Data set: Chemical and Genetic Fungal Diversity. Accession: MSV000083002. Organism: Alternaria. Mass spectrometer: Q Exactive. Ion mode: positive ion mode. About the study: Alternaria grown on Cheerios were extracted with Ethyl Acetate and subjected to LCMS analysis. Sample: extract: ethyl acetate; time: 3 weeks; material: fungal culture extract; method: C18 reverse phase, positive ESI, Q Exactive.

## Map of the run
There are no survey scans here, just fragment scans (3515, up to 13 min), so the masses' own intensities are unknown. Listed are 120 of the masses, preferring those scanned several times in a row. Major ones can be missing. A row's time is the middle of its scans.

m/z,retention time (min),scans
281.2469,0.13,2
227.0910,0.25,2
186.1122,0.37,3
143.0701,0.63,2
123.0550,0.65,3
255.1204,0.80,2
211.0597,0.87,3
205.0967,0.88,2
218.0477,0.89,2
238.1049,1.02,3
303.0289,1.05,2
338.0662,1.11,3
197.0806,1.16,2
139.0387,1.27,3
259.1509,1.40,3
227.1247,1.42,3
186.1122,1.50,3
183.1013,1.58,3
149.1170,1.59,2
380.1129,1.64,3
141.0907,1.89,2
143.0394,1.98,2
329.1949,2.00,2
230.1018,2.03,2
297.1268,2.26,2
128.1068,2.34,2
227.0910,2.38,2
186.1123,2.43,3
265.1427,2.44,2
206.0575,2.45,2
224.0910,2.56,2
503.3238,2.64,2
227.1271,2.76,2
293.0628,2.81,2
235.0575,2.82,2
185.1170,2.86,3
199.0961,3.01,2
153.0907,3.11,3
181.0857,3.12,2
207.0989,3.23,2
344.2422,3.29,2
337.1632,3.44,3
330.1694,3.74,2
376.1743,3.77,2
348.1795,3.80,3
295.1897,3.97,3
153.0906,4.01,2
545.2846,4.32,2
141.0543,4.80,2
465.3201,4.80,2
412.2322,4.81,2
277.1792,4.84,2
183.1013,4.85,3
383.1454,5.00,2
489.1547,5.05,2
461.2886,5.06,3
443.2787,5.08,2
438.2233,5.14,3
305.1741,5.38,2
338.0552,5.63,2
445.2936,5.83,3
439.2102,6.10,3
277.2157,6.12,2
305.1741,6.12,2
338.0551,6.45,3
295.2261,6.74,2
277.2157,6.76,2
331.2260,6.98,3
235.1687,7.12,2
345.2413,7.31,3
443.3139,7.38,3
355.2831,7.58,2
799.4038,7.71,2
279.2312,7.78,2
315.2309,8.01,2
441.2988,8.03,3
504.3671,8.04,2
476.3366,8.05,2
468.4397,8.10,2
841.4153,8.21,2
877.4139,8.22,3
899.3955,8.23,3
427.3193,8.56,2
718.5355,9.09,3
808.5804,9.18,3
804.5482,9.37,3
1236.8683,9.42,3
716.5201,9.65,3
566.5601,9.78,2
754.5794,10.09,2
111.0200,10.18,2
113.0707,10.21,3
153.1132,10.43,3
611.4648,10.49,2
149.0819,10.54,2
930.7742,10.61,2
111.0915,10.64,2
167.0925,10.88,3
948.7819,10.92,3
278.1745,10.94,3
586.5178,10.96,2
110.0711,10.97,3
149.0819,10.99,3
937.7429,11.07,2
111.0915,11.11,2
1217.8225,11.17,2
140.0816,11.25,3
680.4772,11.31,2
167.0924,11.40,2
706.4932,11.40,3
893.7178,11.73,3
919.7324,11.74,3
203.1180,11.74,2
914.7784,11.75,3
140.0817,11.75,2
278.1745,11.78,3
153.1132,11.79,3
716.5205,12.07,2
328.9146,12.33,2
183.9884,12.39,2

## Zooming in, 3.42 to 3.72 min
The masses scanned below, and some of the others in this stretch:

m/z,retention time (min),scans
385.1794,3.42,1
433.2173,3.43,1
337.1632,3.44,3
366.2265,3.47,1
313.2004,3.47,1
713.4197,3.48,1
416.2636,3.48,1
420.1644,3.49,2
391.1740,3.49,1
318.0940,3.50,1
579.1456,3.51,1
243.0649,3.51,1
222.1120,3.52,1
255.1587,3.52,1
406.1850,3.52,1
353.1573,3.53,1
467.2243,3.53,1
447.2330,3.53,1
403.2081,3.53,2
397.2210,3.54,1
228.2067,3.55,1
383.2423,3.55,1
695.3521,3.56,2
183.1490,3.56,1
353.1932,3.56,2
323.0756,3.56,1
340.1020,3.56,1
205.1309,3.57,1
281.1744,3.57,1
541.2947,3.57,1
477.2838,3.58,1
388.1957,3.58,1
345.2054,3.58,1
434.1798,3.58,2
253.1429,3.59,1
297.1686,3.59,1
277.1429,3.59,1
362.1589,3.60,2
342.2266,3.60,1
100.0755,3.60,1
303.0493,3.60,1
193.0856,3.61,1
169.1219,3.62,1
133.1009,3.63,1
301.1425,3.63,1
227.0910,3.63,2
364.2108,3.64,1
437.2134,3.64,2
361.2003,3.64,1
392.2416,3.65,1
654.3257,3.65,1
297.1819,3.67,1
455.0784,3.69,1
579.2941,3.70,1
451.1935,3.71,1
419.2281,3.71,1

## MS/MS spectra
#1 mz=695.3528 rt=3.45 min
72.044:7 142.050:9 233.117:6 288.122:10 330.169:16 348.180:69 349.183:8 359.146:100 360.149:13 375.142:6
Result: Possibly a dimer of the ion at 348.180. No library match. Formula: undetermined. Low-mass fragments fit 142.050 C6H8NO3+, 72.044 C3H6NO+.

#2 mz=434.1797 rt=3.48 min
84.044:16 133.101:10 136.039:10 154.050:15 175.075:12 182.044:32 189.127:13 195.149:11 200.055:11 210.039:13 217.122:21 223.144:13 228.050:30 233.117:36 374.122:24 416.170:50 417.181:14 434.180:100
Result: Fragment formulas: 416.170 C22H26NO7+, 233.117 C14H17O3+, 182.044 C8H8NO4+. Ion formula C22H28NO8+; adduct and structure open. Estimated probability 0.98.

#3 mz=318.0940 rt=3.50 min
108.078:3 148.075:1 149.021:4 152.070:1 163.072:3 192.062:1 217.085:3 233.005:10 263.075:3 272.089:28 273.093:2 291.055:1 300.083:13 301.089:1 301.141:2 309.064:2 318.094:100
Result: Assigned ions: 300.083 C14H15NNaO5+, 272.089 C13H15NNaO4+, 233.005 C9H6NaO6+. Ion C14H17NNaO6+, likely [M+Na]+ of C14H17NO6; structure open. Estimated probability 0.93.

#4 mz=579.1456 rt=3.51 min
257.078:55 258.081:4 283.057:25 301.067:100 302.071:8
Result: Ion formula C28H28NaO12+; adduct and structure open. Estimated probability 0.97.

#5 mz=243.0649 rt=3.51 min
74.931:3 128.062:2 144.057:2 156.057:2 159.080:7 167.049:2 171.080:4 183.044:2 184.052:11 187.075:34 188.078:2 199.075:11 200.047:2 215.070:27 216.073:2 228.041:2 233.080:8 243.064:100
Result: Fragments: 215.070 C13H11O3+, 199.075 C13H11O2+, 187.075 C12H11O2+. Ion formula C14H11O4+; adduct and structure open. Estimated probability 0.98.

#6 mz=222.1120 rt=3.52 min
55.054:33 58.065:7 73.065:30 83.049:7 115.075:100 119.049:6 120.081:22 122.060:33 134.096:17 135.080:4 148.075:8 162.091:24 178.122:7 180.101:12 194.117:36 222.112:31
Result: Assigned ions: 194.117 C11H16NO2+, 122.060 C7H8NO+, 115.075 C6H11O2+, 55.054 C4H7+. Ion formula C12H16NO3+; adduct and structure open. Estimated probability 0.99.

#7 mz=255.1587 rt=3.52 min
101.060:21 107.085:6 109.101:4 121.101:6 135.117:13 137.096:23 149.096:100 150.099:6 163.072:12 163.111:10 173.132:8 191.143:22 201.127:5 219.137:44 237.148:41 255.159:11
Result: Ion formula C14H23O4+; adduct and structure open. Estimated probability 1.00.

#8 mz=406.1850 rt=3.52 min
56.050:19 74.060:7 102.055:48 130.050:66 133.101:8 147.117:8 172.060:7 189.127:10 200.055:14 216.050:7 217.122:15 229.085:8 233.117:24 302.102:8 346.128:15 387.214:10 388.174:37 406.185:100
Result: Ion C21H28NO7+, likely [M+H]+ of C21H27NO7; structure open. Estimated probability 0.96.

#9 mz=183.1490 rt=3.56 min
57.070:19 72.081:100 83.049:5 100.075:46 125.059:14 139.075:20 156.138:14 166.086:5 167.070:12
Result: Assigned ions: 156.138 C9H18NO+, 100.075 C5H10NO+, 72.081 C4H10N+, 57.070 C4H9+. Ion formula C10H19N2O+; adduct and structure open. Estimated probability 1.00.

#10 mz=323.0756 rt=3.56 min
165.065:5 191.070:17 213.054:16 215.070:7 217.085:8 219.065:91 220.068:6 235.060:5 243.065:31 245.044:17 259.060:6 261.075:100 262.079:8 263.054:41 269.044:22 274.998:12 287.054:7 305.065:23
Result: Ion C15H15O8+, likely [M+H]+ of C15H14O8; structure open. Estimated probability 0.99.
Chance of each structure for C15H14O8 [M+H]+:
- COc1cc(O)c(C(=O)O)c(C2=CC(=O)OC2(C)CC(=O)O)c1: 32%
- COc1cc(O)c2c(c1)C1(CC(=O)O)OC(=O)CC1(C)OC2=O: 8%
- COc1cc(O)c2c(c1)C(=CC(=O)O)C(C)(CC(=O)O)OC2=O: 6%
- something else: 54%

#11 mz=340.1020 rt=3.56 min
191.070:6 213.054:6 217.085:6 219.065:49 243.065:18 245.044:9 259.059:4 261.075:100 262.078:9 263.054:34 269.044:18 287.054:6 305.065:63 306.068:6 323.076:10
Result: Elutes with scan 10, and together they fit one molecule, C15H14O8, as [M+H]+ there and [M+NH4]+ here. The ion is then C15H18NO8+.

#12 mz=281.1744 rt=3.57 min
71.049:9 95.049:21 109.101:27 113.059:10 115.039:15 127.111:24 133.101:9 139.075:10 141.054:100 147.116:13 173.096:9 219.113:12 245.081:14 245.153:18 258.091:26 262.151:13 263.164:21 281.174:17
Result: Fragments: 141.054 C7H9O3+, 127.111 C8H15O+, 109.101 C8H13+, 95.049 C6H7O+. Ion formula C16H25O4+; adduct and structure open. Estimated probability 1.00.

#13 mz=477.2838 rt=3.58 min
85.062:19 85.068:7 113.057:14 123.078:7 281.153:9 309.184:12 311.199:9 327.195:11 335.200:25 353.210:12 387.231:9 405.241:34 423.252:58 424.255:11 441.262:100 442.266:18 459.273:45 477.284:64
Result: Ion formula C27H41O7+; adduct and structure open. Estimated probability 1.00.

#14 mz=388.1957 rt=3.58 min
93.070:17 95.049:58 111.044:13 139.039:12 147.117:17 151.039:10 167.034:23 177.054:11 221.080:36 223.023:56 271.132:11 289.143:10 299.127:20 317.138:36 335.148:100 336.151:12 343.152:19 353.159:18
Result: Ion C18H30NO8+, likely [M+NH4]+ of C18H26O8; structure open. Estimated probability 0.97.

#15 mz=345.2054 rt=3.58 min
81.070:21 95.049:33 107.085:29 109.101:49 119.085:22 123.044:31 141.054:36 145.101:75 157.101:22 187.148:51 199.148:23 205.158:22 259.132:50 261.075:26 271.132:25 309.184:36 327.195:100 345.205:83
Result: Ion formula C21H29O4+; adduct and structure open. Estimated probability 1.00.

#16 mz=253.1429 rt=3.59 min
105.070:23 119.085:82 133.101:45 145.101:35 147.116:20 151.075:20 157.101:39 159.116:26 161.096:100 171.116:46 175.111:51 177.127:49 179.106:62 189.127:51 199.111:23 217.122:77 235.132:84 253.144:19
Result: Assigned ions: 235.132 C14H19O3+, 217.122 C14H17O2+, 189.127 C13H17O+, 179.106 C11H15O2+, 161.096 C11H13O+, 119.085 C9H11+. Ion C14H21O4+, likely [M+H]+ of C14H20O4; structure open. Estimated probability 0.75.

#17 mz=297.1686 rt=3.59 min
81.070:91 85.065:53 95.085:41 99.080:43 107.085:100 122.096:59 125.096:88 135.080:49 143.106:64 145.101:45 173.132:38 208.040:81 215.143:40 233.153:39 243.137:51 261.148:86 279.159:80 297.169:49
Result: Ion formula C16H25O5+; adduct and structure open. Estimated probability 0.98.

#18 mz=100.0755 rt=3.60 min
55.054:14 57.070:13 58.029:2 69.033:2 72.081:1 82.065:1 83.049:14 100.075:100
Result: Fragment formulas: 83.049 C5H7O+, 55.054 C4H7+. Ion formula C5H10NO+; adduct and structure open. Estimated probability 1.00.

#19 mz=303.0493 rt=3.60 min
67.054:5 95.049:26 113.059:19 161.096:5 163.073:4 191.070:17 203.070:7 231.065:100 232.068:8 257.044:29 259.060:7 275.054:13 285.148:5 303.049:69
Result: Ion formula C15H11O7+; adduct and structure open. Estimated probability 1.00.

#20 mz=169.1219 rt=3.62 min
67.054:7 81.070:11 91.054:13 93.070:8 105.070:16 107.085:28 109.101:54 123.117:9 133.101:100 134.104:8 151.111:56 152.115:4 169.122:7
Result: Ion formula C10H17O2+; adduct and structure open. Estimated probability 1.00. Likely class: Lactones.

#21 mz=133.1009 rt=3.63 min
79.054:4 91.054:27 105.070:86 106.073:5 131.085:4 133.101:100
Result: Ion formula C10H13+; adduct and structure open. Estimated probability 1.00.

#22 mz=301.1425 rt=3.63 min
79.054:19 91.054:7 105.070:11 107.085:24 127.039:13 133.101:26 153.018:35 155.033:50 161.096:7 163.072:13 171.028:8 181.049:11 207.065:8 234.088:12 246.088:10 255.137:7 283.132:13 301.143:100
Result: Ion formula C18H21O4+; adduct and structure open. Estimated probability 1.00.

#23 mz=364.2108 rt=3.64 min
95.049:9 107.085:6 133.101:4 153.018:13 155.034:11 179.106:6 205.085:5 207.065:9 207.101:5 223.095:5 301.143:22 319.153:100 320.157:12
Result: Peaks explained: 319.153 C18H23O5+, 301.143 C18H21O4+, 207.065 C11H11O4+, 155.034 C7H7O4+, 153.018 C7H5O4+, 95.049 C6H7O+. Ion formula C20H30NO5+; adduct and structure open. Estimated probability 0.98.

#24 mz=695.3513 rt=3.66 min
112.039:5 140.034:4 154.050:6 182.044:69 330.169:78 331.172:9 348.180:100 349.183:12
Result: Tentative composition C38H51N2O10+. Estimated probability 0.53.

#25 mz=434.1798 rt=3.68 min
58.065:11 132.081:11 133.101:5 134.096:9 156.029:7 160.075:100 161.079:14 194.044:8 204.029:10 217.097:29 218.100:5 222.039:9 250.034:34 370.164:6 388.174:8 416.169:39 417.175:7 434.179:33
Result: Ion C22H28NO8+, likely [M+H]+ of C22H27NO8; structure open. Estimated probability 0.80.

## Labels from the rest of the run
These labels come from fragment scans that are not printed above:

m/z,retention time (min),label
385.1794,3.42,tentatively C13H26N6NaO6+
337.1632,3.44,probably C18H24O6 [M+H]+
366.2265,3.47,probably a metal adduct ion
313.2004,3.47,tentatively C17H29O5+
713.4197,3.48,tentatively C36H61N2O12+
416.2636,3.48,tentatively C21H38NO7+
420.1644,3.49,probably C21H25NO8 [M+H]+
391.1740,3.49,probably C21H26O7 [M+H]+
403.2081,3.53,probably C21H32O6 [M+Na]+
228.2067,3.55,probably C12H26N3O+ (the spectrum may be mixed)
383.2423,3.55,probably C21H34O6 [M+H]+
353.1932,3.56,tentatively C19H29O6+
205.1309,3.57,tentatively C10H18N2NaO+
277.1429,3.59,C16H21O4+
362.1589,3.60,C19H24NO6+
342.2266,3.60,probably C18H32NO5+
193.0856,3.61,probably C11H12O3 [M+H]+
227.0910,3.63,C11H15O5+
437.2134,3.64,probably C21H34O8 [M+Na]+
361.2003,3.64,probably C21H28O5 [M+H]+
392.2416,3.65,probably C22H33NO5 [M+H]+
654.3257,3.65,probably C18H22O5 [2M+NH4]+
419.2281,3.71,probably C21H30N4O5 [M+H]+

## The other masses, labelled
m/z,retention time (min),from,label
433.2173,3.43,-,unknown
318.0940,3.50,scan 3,probably C14H17NO6 [M+Na]+
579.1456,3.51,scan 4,C28H28NaO12+
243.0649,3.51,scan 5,C14H11O4+
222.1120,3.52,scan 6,C12H16NO3+
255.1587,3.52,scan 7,C14H23O4+
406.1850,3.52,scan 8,probably C21H27NO7 [M+H]+
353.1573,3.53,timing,probably [M+H-H2O]+ of the molecule that gives 388.1957 (C18H26O8)
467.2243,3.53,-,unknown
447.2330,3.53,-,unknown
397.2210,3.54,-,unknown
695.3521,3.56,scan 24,tentatively C38H51N2O10+
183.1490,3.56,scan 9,C10H19N2O+
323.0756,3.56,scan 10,probably C15H14O8 [M+H]+
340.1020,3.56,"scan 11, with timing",probably [M+NH4]+ of the molecule that gives 323.0756 (C15H14O8)
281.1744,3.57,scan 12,C16H25O4+
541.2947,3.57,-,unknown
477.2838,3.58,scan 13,C27H41O7+
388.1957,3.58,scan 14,probably C18H26O8 [M+NH4]+
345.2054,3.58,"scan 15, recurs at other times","C21H29O4+ (perhaps background, or a peak's tail)"
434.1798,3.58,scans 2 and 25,probably C22H27NO8 [M+H]+
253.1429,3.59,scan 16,probably C14H20O4 [M+H]+
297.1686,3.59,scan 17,C16H25O5+
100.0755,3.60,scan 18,C5H10NO+
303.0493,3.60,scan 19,C15H11O7+
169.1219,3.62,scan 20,C10H17O2+
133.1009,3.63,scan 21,C10H13+
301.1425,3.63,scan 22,C18H21O4+
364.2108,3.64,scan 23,C20H30NO5+
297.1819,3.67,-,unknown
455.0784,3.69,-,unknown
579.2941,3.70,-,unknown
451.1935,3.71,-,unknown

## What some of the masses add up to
- At 3.56 min, 2 masses probably come from one molecule, C15H14O8: 323.0756 [M+H]+ and 340.1020 [M+NH4]+.
- At 3.58 min, 2 masses probably come from one molecule, C18H26O8: 388.1957 [M+NH4]+ and 353.1573 [M+H-H2O]+.